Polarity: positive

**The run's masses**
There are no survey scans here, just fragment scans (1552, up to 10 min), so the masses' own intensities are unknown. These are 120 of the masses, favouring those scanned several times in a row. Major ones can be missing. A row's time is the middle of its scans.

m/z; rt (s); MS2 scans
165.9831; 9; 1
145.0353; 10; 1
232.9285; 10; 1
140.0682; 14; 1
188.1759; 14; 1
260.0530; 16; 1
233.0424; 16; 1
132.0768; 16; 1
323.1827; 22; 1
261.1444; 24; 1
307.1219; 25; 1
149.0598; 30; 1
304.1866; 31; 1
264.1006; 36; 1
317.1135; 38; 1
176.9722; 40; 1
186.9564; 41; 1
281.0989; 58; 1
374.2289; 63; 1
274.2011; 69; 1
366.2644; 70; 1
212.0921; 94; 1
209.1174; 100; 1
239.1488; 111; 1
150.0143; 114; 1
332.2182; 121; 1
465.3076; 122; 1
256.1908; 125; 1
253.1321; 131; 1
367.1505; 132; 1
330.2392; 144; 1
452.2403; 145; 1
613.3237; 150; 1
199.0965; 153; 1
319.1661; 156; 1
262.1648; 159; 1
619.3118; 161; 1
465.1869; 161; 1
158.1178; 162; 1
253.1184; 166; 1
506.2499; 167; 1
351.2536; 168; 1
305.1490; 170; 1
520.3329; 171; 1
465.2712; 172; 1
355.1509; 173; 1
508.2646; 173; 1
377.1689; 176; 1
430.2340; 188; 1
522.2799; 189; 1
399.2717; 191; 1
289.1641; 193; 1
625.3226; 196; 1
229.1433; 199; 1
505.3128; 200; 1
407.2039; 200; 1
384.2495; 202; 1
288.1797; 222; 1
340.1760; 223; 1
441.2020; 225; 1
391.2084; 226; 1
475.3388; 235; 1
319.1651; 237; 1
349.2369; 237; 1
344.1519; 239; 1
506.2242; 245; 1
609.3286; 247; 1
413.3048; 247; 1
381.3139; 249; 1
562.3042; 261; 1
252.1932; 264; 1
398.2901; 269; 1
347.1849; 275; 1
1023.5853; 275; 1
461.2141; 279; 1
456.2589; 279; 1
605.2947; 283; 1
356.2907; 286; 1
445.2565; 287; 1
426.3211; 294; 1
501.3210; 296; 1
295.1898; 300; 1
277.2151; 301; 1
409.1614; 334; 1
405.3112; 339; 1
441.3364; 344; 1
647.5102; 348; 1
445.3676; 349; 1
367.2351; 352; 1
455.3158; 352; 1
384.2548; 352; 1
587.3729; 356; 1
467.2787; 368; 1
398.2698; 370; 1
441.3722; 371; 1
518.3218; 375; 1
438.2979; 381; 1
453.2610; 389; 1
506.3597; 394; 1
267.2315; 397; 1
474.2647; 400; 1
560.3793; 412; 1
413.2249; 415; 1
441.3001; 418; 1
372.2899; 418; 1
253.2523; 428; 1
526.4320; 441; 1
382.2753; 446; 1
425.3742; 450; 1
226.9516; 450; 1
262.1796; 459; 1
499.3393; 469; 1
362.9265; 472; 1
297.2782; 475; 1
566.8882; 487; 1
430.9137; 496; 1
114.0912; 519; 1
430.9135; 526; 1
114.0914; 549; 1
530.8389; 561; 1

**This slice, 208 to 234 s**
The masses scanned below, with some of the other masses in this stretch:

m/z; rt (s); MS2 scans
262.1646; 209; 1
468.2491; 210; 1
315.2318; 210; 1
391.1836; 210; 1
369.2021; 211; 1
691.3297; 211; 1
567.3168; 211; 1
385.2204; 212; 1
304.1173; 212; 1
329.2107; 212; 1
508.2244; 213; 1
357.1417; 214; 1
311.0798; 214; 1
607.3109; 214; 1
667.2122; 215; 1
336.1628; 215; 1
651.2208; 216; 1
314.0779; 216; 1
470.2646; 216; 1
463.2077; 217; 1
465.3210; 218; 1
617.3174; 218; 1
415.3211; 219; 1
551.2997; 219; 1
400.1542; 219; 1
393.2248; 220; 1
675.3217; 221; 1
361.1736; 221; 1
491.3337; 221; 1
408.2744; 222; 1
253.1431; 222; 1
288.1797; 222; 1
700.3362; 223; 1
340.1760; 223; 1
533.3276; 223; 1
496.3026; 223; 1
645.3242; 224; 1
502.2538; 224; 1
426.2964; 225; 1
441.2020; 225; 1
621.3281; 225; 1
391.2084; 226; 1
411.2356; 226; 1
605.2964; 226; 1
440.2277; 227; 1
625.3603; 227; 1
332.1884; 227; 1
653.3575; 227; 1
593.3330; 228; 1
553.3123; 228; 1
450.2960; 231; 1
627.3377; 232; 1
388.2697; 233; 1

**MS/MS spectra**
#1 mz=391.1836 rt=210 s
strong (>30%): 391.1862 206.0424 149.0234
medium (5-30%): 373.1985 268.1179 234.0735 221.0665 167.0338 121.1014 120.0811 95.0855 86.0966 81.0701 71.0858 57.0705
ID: Small ions: 121.1014 C9H13+, 120.0811 C8H10N+, 95.0855 C7H11+, 86.0966 C5H12N+, 81.0701 C6H9+, 71.0858 C5H11+, 57.0705 C4H9+. Tentative formulas, best first: C18H28N2NaO6+ 0.12.

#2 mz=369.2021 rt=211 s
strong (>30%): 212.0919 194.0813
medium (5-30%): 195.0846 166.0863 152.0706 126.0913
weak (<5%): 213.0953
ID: Best ion formula, uncertain: C21H30NaO4+. Another ion of the same compound would help confirm this. Much of the strong signal is not assigned to this ion.

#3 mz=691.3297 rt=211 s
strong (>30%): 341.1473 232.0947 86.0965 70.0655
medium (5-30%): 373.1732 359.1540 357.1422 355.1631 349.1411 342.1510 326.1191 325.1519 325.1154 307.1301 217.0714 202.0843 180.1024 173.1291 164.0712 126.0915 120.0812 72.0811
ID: Small ions: 126.0915 C7H12NO+, 120.0812 C8H10N+, 86.0965 C5H12N+, 72.0811 C4H10N+, 70.0655 C4H8N+. Often a marker: 120.0812 (phenylalanine immonium), 86.0965 (leucine or isoleucine immonium), 70.0655 (proline immonium); isomers are possible.

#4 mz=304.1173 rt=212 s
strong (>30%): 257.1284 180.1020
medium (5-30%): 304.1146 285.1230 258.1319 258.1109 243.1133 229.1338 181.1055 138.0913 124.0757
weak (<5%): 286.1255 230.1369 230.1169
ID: Small ions: 138.0913 C8H12NO+, 124.0757 C7H10NO+.

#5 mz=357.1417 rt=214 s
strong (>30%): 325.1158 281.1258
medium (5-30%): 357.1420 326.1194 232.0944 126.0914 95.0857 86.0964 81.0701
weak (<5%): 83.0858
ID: Losses from the precursor: CH4O to 325.1158. Small ions: 126.0914 C7H12NO+, 95.0857 C7H11+, 86.0964 C5H12N+, 81.0701 C6H9+.

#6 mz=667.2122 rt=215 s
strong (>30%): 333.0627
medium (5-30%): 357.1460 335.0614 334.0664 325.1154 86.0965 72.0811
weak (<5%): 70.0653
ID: Small ions: 86.0965 C5H12N+, 72.0811 C4H10N+.

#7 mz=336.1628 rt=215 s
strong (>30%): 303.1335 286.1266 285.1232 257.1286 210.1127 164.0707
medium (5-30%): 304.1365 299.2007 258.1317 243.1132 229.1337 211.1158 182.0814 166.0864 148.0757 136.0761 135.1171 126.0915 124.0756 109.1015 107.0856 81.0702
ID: Likely metal adduct ion. Confidence 0.53.

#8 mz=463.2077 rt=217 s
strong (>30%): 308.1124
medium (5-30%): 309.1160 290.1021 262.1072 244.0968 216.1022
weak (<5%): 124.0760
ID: Best ion formula, uncertain: C23H31N2O8+. Confidence 0.70.
Peak formulas, by exact mass:
- m/z 308.1124 C15H18NO6+
- m/z 290.1021 C15H16NO5+
- m/z 262.1072 C14H16NO4+
- m/z 244.0968 C14H14NO3+
- m/z 216.1022 C13H14NO2+
- m/z 124.0760 C7H10NO+

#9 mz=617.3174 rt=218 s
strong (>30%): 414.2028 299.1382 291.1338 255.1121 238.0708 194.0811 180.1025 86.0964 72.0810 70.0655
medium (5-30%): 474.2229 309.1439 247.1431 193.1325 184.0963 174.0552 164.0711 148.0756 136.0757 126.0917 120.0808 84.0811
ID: Small ions: 136.0757 C8H10NO+, 126.0917 C7H12NO+, 120.0808 C8H10N+, 86.0964 C5H12N+, 84.0811 C5H10N+, 72.0810 C4H10N+, 70.0655 C4H8N+. Often a marker: 86.0964 (leucine or isoleucine immonium), 70.0655 (proline immonium); isomers are possible.

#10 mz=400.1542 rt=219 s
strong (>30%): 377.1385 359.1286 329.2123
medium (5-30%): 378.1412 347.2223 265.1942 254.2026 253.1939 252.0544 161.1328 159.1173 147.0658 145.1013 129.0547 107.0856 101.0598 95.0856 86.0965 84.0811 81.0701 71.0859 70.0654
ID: Small ions: 161.1328 C12H17+, 159.1173 C12H15+, 145.1013 C11H13+, 129.0547 C6H9O3+, 107.0856 C8H11+, 101.0598 C5H9O2+, 95.0856 C7H11+, 86.0965 C5H12N+, 84.0811 C5H10N+, 81.0701 C6H9+, 71.0859 C5H11+, 70.0654 C4H8N+.

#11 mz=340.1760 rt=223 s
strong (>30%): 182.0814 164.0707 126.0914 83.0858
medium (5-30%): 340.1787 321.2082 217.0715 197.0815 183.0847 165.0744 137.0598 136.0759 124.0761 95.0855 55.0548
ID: Tentative formulas, best first: C17H26NO6+ 0.69. Under C17H26NO6+: assigned product ions: 217.0715 C9H13O6+, 197.0815 C10H13O4+, 182.0814 C9H12NO3+, 164.0707 C9H10NO2+, 137.0598 C8H9O2+, 95.0855 C7H11+, 83.0858 C6H11+, 55.0548 C4H7+.

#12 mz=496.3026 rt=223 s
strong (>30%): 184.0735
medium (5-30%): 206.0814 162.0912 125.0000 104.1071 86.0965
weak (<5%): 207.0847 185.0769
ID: Ion C23H47NO8P+, likely [M+H]+ of C23H46NO8P; structure open. Confidence 0.93. Class: Glycerophospholipids.
Peak formulas, by exact mass:
- m/z 206.0814 C11H12NO3+
- m/z 184.0735 C5H15NO4P+
- m/z 162.0912 C10H12NO+
- m/z 125.0000 C2H6O4P+
- m/z 104.1071 C5H14NO+
- m/z 86.0965 C5H12N+

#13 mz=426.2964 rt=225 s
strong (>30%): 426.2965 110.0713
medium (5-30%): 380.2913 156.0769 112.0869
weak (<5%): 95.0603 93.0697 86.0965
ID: Ion C22H40N3O5+, likely [M+H]+ of C22H39N3O5; structure open. This scan alone may not settle the call. Confidence 0.79.
Peak formulas, by exact mass:
- m/z 426.2965 C22H40N3O5+ precursor
- m/z 380.2913 C21H38N3O3+
- m/z 156.0769 C6H10N3O2+
- m/z 112.0869 C5H10N3+
- m/z 110.0713 C5H8N3+
- m/z 95.0603 C5H7N2+
- m/z 93.0697 C7H9+
- m/z 86.0965 C5H12N+
Possible structures for C22H39N3O5 [M+H]+ (probability):
- O=C(CCCCCCCCC(O)CCCCCCO)NC(Cc1cnc[nH]1)C(=O)O (in silico) 0.09
- O=C(CC(O)CCCCCCCCCCCCCO)NC(Cc1c[nH]cn1)C(=O)O (in silico) 0.05
- not listed 0.86

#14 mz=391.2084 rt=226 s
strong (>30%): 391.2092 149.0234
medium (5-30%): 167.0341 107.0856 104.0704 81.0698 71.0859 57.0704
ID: Ion C20H32NaO6+, likely [M+Na]+ of C20H32O6; structure open. Confidence 0.95.
Peak formulas, by exact mass:
- m/z 391.2092 C20H32NaO6+ precursor
- m/z 167.0341 C8H7O4+
- m/z 149.0234 C8H5O3+
- m/z 107.0856 C8H11+
- m/z 81.0698 C6H9+
- m/z 71.0859 C5H11+
- m/z 57.0704 C4H9+

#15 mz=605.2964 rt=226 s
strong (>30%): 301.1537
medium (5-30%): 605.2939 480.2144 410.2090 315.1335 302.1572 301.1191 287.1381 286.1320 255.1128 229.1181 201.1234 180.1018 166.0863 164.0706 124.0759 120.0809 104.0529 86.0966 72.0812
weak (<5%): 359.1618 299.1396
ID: Ion C33H41N4O7+, likely [M+H]+ of C33H40N4O7; structure open. Confidence 0.94. Class: Tetrapyrroles and derivatives.
Peak formulas, by exact mass:
- m/z 605.2939 C33H41N4O7+ precursor
- m/z 480.2144 C26H30N3O6+
- m/z 410.2090 C23H28N3O4+
- m/z 359.1618 C19H23N2O5+
- m/z 315.1335 C17H19N2O4+
- m/z 301.1537 C17H21N2O3+
- m/z 301.1191 C16H17N2O4+
- m/z 299.1396 C17H19N2O3+
- m/z 287.1381 C16H19N2O3+
- m/z 286.1320 C16H18N2O3+•
- m/z 255.1128 C15H15N2O2+
- m/z 229.1181 C10H17N2O4+
- m/z 201.1234 C9H17N2O3+
- m/z 180.1018 C10H14NO2+
- m/z 166.0863 C9H12NO2+
- m/z 164.0706 C9H10NO2+
- m/z 124.0759 C7H10NO+
- m/z 120.0809 C8H10N+
- m/z 86.0966 C5H12N+
- m/z 72.0812 C4H10N+

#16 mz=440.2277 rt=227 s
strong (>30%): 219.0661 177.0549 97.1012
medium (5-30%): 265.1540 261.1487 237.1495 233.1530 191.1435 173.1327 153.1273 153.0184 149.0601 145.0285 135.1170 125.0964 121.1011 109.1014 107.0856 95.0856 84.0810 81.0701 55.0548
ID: Best ion formula, uncertain: C22H34NO8+. Confidence 0.86.
Peak formulas, by exact mass:
- m/z 261.1487 C16H21O3+
- m/z 237.1495 C14H21O3+
- m/z 233.1530 C15H21O2+
- m/z 219.0661 C12H11O4+
- m/z 191.1435 C13H19O+
- m/z 177.0549 C10H9O3+
- m/z 173.1327 C13H17+
- m/z 153.1273 C10H17O+
- m/z 153.0184 C7H5O4+
- m/z 149.0601 C9H9O2+
- m/z 145.0285 C9H5O2+
- m/z 135.1170 C10H15+
- m/z 125.0964 C8H13O+
- m/z 121.1011 C9H13+
- m/z 109.1014 C8H13+
- m/z 107.0856 C8H11+
- m/z 97.1012 C7H13+
- m/z 95.0856 C7H11+
- m/z 81.0701 C6H9+
- m/z 55.0548 C4H7+

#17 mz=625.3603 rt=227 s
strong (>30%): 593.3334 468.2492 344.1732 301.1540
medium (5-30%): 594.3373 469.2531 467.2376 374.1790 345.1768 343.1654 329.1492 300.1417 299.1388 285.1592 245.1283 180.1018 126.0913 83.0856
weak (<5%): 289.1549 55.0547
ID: Ion C34H49N4O7+, likely [M+H]+ of C34H48N4O7; structure open. Confidence 0.96. Class: Tetrapyrroles and derivatives.
Peak formulas, by exact mass:
- m/z 593.3334 C33H45N4O6+
- m/z 468.2492 C26H34N3O5+
- m/z 344.1732 C19H24N2O4+•
- m/z 343.1654 C19H23N2O4+
- m/z 329.1492 C18H21N2O4+
- m/z 301.1540 C17H21N2O3+
- m/z 299.1388 C17H19N2O3+
- m/z 289.1549 C16H21N2O3+
- m/z 285.1592 C17H21N2O2+
- m/z 245.1283 C14H17N2O2+
- m/z 180.1018 C10H14NO2+
- m/z 126.0913 C7H12NO+
- m/z 83.0856 C6H11+
- m/z 55.0547 C4H7+

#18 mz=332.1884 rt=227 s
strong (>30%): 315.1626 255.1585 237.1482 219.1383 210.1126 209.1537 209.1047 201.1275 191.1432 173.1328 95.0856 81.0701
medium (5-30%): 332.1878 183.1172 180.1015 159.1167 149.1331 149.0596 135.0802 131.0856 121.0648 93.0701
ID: Composition C16H30NO4S+; not identified further. Confidence 0.90.
Peak formulas, by exact mass:
- m/z 332.1878 C16H30NO4S+ precursor
- m/z 315.1626 C16H27O4S+
- m/z 255.1585 C14H23O4+
- m/z 237.1482 C14H21O3+
- m/z 219.1383 C14H19O2+
- m/z 210.1126 C11H16NO3+
- m/z 209.1537 C13H21O2+
- m/z 201.1275 C14H17O+
- m/z 191.1432 C13H19O+
- m/z 183.1172 C14H15+
- m/z 180.1015 C10H14NO2+
- m/z 173.1328 C13H17+
- m/z 159.1167 C12H15+
- m/z 149.1331 C11H17+
- m/z 149.0596 C9H9O2+
- m/z 135.0802 C9H11O+
- m/z 131.0856 C10H11+
- m/z 121.0648 C8H9O+
- m/z 95.0856 C7H11+
- m/z 93.0701 C7H9+
- m/z 81.0701 C6H9+

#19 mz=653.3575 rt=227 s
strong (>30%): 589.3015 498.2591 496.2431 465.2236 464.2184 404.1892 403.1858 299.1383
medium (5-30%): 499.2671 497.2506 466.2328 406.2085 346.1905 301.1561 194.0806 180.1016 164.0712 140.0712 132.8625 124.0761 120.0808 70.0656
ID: Small ions: 140.0712 C7H10NO2+, 124.0761 C7H10NO+, 120.0808 C8H10N+, 70.0656 C4H8N+.

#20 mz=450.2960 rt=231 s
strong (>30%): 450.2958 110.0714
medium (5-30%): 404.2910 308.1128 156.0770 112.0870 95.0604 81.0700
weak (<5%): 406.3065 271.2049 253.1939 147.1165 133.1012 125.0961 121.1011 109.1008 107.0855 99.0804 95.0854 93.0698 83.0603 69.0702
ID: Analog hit: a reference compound | CC12CCC(O)CC1CCC1C2C(O)CC2(C)C1CCC2(O)C(CO)NC(Cc1cnc[nH]1)C(=O)O | [M+H]+ | delta -56.0262 | -C3H4O. Ion C24H40N3O5+, neutral C24H39N3O5. The link is tentative.
Peak formulas, by exact mass:
- m/z 450.2958 C24H40N3O5+ precursor
- m/z 406.3065 C23H40N3O3+
- m/z 404.2910 C23H38N3O3+
- m/z 156.0770 C6H10N3O2+
- m/z 147.1165 C11H15+
- m/z 133.1012 C10H13+
- m/z 121.1011 C9H13+
- m/z 112.0870 C5H10N3+
- m/z 110.0714 C5H8N3+
- m/z 109.1008 C8H13+
- m/z 107.0855 C8H11+
- m/z 95.0854 C7H11+
- m/z 95.0604 C5H7N2+
- m/z 93.0698 C7H9+
- m/z 83.0603 C4H7N2+
- m/z 81.0700 C6H9+

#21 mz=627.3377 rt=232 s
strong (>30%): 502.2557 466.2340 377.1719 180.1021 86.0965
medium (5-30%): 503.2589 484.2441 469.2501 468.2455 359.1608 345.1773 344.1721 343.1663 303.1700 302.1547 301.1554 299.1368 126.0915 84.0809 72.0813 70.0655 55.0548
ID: Ion C33H47N4O8+, likely [M+H]+ of C33H46N4O8; structure open. Confidence 0.92. Class: Tetrapyrroles and derivatives.
Peak formulas, by exact mass:
- m/z 502.2557 C26H36N3O7+
- m/z 484.2441 C26H34N3O6+
- m/z 469.2501 C30H33N2O3+
- m/z 466.2340 C26H32N3O5+
- m/z 377.1719 C19H25N2O6+
- m/z 359.1608 C19H23N2O5+
- m/z 345.1773 C14H25N4O6+
- m/z 344.1721 C16H26NO7+
- m/z 343.1663 C19H23N2O4+
- m/z 303.1700 C17H23N2O3+
- m/z 301.1554 C17H21N2O3+
- m/z 180.1021 C10H14NO2+
- m/z 126.0915 C7H12NO+
- m/z 86.0965 C5H12N+
- m/z 84.0809 C5H10N+
- m/z 72.0813 C4H10N+
- m/z 70.0655 C4H8N+
- m/z 55.0548 C4H7+

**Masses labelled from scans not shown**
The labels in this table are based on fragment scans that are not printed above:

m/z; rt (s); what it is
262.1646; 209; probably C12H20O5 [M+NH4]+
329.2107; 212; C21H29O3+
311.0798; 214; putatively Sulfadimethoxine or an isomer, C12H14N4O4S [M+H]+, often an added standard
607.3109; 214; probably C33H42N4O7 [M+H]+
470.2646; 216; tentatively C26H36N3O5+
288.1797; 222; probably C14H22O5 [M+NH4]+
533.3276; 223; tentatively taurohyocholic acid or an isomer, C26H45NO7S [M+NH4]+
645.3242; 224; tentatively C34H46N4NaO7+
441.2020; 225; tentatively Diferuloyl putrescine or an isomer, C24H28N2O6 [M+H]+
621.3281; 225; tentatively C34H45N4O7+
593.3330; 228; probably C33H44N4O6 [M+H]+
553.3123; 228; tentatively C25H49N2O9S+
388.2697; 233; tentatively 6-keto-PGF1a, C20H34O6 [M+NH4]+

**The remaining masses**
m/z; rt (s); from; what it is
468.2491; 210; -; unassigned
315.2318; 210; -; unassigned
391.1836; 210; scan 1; unassigned
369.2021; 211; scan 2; tentatively C21H30NaO4+ (the spectrum may be mixed)
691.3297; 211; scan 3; unassigned
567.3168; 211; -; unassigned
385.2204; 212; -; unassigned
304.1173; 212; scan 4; unassigned
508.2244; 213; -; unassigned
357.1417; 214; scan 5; unassigned
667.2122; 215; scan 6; unassigned
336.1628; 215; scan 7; probably a metal adduct ion
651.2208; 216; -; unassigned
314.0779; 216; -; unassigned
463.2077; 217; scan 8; tentatively C23H31N2O8+
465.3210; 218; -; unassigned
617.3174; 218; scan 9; unassigned
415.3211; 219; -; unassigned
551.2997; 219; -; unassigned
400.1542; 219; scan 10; unassigned
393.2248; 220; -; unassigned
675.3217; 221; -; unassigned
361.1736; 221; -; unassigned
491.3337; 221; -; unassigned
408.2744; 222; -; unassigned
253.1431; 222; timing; probably [M+H-H2O]+ of the molecule that gives 288.1797 (C14H22O5)
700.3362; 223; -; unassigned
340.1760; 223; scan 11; unassigned
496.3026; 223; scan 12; probably C23H46NO8P [M+H]+
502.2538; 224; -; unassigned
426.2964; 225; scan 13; probably C22H39N3O5 [M+H]+
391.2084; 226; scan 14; probably C20H32O6 [M+Na]+
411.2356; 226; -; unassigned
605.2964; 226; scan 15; probably C33H40N4O7 [M+H]+
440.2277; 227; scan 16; tentatively C22H34NO8+
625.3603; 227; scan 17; probably C34H48N4O7 [M+H]+
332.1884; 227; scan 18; C16H30NO4S+
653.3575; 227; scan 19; unassigned
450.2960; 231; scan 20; probably C24H39N3O5 [M+H]+
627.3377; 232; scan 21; probably C33H46N4O8 [M+H]+

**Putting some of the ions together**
- At 222 s, 2 masses probably come from one molecule, C14H22O5: 288.1797 [M+NH4]+ and 253.1431 [M+H-H2O]+.